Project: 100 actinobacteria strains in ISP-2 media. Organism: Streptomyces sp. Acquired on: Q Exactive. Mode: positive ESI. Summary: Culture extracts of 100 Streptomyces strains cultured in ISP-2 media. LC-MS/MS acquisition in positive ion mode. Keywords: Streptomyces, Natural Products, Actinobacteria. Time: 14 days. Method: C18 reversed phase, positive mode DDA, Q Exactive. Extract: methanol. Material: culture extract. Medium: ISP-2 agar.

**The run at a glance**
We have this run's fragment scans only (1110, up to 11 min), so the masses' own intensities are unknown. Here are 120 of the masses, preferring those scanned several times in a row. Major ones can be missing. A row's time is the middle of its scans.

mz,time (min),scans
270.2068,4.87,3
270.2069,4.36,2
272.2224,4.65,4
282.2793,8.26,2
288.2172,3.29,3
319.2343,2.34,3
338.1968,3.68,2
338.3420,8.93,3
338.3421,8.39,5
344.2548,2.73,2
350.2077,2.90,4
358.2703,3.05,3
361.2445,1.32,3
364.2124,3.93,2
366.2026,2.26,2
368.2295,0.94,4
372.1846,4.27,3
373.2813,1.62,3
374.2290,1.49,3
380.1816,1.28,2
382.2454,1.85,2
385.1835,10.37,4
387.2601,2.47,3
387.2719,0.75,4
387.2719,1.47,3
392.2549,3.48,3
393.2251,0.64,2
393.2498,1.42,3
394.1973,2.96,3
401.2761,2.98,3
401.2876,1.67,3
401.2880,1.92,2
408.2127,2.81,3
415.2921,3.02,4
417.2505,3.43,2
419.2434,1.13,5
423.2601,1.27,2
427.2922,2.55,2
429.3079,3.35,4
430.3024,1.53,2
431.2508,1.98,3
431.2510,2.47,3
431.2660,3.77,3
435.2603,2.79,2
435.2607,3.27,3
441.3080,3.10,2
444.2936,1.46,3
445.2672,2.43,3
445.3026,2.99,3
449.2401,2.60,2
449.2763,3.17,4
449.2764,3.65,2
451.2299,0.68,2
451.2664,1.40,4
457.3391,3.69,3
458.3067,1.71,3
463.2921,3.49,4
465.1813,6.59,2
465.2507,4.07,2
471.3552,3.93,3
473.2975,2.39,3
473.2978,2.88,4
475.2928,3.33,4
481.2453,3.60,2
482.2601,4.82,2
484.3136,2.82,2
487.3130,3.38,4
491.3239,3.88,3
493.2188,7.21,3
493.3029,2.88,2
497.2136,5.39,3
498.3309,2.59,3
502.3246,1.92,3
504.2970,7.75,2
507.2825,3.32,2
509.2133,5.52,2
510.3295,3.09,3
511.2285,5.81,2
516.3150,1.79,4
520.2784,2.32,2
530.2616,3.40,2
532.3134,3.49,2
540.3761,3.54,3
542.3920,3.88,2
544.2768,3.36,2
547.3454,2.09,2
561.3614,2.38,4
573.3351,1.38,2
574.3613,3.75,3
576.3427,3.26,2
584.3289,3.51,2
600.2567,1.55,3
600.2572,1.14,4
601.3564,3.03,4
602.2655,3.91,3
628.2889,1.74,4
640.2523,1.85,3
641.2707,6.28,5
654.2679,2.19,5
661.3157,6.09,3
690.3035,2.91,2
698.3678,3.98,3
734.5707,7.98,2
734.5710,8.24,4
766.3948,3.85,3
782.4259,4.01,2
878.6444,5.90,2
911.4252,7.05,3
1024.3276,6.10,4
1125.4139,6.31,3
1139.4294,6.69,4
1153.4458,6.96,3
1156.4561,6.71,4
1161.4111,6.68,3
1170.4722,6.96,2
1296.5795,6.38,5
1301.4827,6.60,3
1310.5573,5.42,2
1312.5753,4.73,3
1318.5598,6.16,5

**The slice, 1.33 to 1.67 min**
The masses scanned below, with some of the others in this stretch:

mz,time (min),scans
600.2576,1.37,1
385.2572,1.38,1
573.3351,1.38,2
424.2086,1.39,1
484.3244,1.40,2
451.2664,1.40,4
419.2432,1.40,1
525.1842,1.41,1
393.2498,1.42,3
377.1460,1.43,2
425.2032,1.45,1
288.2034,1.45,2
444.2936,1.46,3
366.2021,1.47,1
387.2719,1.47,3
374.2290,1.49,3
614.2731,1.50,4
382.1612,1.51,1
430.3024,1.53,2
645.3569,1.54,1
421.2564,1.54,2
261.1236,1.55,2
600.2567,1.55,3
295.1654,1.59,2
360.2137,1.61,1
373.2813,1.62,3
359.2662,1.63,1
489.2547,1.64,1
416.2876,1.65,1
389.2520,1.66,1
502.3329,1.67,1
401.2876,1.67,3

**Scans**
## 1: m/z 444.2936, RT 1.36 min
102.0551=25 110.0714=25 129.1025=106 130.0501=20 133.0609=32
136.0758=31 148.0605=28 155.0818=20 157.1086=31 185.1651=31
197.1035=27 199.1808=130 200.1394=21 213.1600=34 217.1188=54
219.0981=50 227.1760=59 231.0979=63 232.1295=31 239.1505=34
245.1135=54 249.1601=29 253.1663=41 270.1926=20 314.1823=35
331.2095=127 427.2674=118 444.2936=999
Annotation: Assigned product ions: 427.2674 C19H35N6O5+, 331.2095 C13H27N6O4+, 231.0979 C9H15N2O5+, 227.1760 C12H23N2O2+, 199.1808 C11H23N2O+, 129.1025 C6H13N2O+. Likely formula C19H37N7O5 ([M+H]+, ion C19H38N7O5+).

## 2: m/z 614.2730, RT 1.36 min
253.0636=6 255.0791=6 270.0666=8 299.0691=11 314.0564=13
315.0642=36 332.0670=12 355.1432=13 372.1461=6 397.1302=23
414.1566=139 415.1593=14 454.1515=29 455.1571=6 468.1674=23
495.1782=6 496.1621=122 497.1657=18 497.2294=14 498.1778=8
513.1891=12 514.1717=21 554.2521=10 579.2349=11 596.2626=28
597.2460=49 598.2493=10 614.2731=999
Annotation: Neutral losses: NH3 to 597.2460, H2O to 596.2626. No confident formula. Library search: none.

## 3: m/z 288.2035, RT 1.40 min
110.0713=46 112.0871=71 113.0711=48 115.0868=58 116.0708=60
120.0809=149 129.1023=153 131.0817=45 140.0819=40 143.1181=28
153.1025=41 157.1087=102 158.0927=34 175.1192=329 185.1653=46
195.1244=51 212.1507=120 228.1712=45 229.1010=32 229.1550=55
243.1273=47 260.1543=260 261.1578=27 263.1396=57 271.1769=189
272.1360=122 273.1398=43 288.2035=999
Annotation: Neutral losses: NH3 to 271.1769. Fragment formulas: 271.1769 C12H23N4O3+, 175.1192 C6H15N4O2+, 129.1023 C6H13N2O+, 120.0809 C8H10N+. Ion formula probably C12H26N5O3+. Likely class: Carboxylic acids and derivatives.
Possible structures for C12H25N5O3 [M+H]+ (probability): 0.13 Arginylleucine, CC(C)CC(NC(=O)C(N)CCCNC(=N)N)C(=O)O; 0.12 LR dipeptide, CC(C)CC(N)C(=O)NC(CCCN=C(N)N)C(=O)O; 0.75 none of these

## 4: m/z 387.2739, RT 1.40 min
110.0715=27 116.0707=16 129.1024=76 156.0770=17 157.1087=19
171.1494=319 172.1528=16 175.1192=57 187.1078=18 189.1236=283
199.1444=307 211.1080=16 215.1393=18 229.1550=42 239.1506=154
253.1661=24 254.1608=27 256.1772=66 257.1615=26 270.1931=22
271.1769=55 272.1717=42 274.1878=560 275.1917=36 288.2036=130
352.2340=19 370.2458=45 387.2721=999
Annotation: Low-mass fragments fit 171.1494 C9H19N2O+, 129.1024 C6H13N2O+. No confident formula. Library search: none.

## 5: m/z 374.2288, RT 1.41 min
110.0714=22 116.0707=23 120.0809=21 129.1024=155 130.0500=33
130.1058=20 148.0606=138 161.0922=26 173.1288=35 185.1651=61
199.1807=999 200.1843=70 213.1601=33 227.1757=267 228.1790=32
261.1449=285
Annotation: Peaks explained: 261.1449 C11H21N2O5+, 227.1757 C12H23N2O2+, 199.1807 C11H23N2O+, 185.1651 C10H21N2O+, 148.0606 C5H10NO4+, 129.1024 C6H13N2O+. Likely formula C17H31N3O6 ([M+H]+, ion C17H32N3O6+).
Possible structures for C17H31N3O6 [M+H]+ (probability): 0.15 Leu-Leu-Glu, CC(C)CC(N)C(=O)NC(CC(C)C)C(=O)NC(CCC(=O)O)C(=O)O; 0.06 Ile-Ile-Glu, CCC(C)C(N)C(=O)NC(C(=O)NC(CCC(=O)O)C(=O)O)C(C)CC; 0.04 Ile-Leu-Glu, CCC(C)C(N)C(=O)NC(CC(C)C)C(=O)NC(CCC(=O)O)C(=O)O; 0.03 Leu-Ile-Glu, CCC(C)C(NC(=O)C(N)CC(C)C)C(=O)NC(CCC(=O)O)C(=O)O; 0.72 none of these

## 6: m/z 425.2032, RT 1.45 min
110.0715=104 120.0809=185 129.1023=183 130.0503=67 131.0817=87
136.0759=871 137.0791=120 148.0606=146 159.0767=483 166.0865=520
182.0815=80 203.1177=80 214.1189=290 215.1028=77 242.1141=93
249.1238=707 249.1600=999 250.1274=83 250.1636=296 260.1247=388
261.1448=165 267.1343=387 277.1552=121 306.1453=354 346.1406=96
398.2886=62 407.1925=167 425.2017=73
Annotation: Fragment formulas: 249.1600 C14H21N2O2+, 249.1238 C13H17N2O3+, 166.0865 C9H12NO2+, 136.0759 C8H10NO+. Likely formula C19H28N4O7 ([M+H]+, ion C19H29N4O7+).

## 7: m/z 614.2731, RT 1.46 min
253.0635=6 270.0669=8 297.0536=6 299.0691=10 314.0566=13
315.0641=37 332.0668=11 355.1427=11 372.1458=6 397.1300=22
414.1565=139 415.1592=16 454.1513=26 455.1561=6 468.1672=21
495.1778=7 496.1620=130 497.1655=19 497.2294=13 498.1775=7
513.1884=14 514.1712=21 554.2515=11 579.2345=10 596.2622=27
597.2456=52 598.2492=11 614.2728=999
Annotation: Neutral losses: NH3 to 597.2456, H2O to 596.2622. Candidate ion formulas, none certain: C31H40N3O10+ 0.13. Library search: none.

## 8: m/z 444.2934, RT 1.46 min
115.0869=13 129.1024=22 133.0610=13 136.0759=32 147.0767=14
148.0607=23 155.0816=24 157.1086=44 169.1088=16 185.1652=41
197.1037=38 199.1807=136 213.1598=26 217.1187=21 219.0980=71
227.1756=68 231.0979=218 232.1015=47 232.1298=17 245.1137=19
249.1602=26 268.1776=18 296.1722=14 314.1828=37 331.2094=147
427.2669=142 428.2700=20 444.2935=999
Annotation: Peaks explained: 331.2094 C13H27N6O4+, 231.0979 C9H15N2O5+. Likely formula C19H37N7O5 ([M+H]+, ion C19H38N7O5+).

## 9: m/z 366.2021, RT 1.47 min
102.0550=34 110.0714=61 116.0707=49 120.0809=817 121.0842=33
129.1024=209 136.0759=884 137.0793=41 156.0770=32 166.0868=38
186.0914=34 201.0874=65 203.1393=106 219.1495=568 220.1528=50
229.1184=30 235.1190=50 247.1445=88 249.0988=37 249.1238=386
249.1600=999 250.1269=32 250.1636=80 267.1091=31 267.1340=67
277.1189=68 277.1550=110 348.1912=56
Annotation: Peaks explained: 249.1600 C14H21N2O2+, 249.1238 C13H17N2O3+, 219.1495 C13H19N2O+, 136.0759 C8H10NO+, 129.1024 C6H13N2O+, 120.0809 C8H10N+. Likely formula C18H27N3O5 ([M+H]+, ion C18H28N3O5+). Likely class: Polypeptides.

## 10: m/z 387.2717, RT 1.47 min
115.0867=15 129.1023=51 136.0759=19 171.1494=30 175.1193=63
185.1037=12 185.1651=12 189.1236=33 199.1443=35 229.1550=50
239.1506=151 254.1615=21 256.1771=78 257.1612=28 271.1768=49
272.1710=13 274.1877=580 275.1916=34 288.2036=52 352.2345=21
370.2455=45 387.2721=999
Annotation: Likely formula C17H34N6O4 ([M+H]+, ion C17H35N6O4+). Likely class: Polypeptides. This scan alone may not settle the call.

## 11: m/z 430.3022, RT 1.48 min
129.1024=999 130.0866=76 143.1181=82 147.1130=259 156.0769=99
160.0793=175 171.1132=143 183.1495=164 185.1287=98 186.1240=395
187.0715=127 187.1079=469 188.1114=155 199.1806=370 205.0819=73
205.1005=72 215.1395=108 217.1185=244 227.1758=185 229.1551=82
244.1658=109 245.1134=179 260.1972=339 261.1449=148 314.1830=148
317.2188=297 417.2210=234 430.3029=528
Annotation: Peaks explained: 187.1079 C8H15N2O3+, 129.1024 C6H13N2O+. Likely formula C20H39N5O5 ([M+H]+, ion C20H40N5O5+).

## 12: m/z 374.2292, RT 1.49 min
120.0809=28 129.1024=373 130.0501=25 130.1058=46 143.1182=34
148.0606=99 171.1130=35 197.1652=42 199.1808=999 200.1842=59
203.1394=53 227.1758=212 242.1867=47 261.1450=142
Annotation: Assigned ions: 261.1450 C11H21N2O5+, 227.1758 C12H23N2O2+, 203.1394 C9H19N2O3+, 199.1808 C11H23N2O+, 148.0606 C5H10NO4+, 129.1024 C6H13N2O+. Likely formula C17H31N3O6 ([M+H]+, ion C17H32N3O6+).
Possible structures for C17H31N3O6 [M+H]+ (probability): 0.15 Leu-Leu-Glu, CC(C)CC(N)C(=O)NC(CC(C)C)C(=O)NC(CCC(=O)O)C(=O)O; 0.06 Ile-Ile-Glu, CCC(C)C(N)C(=O)NC(C(=O)NC(CCC(=O)O)C(=O)O)C(C)CC; 0.04 Ile-Leu-Glu, CCC(C)C(N)C(=O)NC(CC(C)C)C(=O)NC(CCC(=O)O)C(=O)O; 0.03 Leu-Ile-Glu, CCC(C)C(NC(=O)C(N)CC(C)C)C(=O)NC(CCC(=O)O)C(=O)O; 0.72 none of these

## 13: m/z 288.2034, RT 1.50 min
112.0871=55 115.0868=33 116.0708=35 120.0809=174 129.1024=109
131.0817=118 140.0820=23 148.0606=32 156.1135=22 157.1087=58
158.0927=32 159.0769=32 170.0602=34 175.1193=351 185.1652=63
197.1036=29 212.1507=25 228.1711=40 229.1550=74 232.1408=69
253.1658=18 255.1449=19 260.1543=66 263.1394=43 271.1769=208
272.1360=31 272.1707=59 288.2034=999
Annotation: Fragment formulas: 271.1769 C12H23N4O3+, 175.1193 C6H15N4O2+, 131.0817 C5H11N2O2+, 120.0809 C8H10N+. Composition C12H26N5O3+; not identified further. Likely class: Carboxylic acids and derivatives.

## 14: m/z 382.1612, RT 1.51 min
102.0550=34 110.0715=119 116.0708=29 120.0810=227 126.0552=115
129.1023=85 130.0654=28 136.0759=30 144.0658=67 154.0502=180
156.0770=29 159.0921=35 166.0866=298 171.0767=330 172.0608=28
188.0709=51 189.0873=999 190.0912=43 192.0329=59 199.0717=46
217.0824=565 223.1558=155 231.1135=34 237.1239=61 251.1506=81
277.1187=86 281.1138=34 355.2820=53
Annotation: Assigned product ions: 217.0824 C8H13N2O5+, 189.0873 C7H13N2O4+, 171.0767 C7H11N2O3+. Likely Ser-Glu-Phe, NC(CO)C(=O)NC(CCC(=O)O)C(=O)NC(Cc1ccccc1)C(=O)O or a close isomer (C17H23N3O7, [M+H]+).

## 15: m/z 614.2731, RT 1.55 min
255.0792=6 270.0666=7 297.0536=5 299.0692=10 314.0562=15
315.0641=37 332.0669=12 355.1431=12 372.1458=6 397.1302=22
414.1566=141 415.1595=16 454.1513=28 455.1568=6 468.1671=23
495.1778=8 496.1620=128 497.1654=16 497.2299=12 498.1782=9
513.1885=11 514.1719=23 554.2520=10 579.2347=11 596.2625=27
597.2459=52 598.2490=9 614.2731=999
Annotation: Neutral losses: NH3 to 597.2459, H2O to 596.2625. No confident formula. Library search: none.

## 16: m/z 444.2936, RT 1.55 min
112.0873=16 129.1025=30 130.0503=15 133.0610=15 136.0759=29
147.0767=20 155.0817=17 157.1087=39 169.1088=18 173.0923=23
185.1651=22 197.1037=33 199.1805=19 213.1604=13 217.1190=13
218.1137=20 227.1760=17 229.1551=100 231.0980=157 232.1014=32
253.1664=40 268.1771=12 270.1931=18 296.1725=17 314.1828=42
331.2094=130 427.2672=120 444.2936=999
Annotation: Fragment formulas: 427.2672 C19H35N6O5+, 331.2094 C13H27N6O4+, 231.0980 C9H15N2O5+. Likely formula C19H37N7O5 ([M+H]+, ion C19H38N7O5+).

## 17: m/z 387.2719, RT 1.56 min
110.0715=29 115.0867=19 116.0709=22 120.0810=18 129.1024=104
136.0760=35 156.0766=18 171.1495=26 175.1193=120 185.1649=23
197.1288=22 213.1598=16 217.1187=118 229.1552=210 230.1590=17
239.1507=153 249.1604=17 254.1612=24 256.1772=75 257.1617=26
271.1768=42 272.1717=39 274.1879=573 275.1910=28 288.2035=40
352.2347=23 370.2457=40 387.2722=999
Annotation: Likely formula C17H34N6O4 ([M+H]+, ion C17H35N6O4+). Likely class: Polypeptides.

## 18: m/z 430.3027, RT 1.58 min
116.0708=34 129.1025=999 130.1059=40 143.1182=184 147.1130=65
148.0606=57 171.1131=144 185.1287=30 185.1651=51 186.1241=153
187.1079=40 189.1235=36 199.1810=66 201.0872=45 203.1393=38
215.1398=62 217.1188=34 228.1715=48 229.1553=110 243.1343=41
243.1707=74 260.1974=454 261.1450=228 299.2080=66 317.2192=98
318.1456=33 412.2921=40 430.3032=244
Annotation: Assigned ions: 261.1450 C11H21N2O5+, 260.1974 C12H26N3O3+, 129.1025 C6H13N2O+. Likely formula C20H39N5O5 ([M+H]+, ion C20H40N5O5+).

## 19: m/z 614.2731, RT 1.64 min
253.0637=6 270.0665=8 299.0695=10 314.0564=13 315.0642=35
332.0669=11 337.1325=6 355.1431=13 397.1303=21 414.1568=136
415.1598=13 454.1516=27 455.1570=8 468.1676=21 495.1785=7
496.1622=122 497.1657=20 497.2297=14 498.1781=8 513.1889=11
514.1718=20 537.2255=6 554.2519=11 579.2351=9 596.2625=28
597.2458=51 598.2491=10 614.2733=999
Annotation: Neutral losses: NH3 to 597.2458, H2O to 596.2625. No confident formula. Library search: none.

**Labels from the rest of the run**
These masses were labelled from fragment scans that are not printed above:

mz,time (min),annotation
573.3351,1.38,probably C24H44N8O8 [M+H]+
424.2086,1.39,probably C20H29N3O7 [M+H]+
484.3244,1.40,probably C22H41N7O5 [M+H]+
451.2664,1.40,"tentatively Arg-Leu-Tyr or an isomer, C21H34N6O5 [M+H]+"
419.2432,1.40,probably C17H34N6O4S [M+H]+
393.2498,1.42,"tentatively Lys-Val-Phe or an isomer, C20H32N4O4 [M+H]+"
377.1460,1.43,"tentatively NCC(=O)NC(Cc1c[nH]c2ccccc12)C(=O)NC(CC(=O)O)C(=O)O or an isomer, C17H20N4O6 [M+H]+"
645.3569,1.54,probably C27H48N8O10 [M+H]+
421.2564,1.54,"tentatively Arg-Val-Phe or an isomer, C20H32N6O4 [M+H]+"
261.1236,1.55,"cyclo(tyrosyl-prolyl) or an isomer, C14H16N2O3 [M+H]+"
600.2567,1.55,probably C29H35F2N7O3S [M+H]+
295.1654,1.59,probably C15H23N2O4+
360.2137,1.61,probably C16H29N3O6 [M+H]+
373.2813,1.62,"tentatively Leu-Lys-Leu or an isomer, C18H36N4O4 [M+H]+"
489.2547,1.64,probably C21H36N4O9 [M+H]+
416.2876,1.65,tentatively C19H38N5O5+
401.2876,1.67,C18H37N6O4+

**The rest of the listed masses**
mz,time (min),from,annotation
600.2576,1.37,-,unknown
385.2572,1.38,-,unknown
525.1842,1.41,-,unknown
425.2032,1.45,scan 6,probably C19H28N4O7 [M+H]+
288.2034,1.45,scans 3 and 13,tentatively C12H26N5O3+
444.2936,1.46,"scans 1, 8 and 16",probably C19H37N7O5 [M+H]+
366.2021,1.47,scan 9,probably C18H27N3O5 [M+H]+
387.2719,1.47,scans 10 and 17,probably C17H34N6O4 [M+H]+
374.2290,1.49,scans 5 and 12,probably C17H31N3O6 [M+H]+
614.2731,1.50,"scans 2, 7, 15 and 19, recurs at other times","unknown (perhaps background, or a peak's tail)"
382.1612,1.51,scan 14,"likely Ser-Glu-Phe or an isomer, C17H23N3O7 [M+H]+"
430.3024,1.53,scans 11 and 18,probably C20H39N5O5 [M+H]+
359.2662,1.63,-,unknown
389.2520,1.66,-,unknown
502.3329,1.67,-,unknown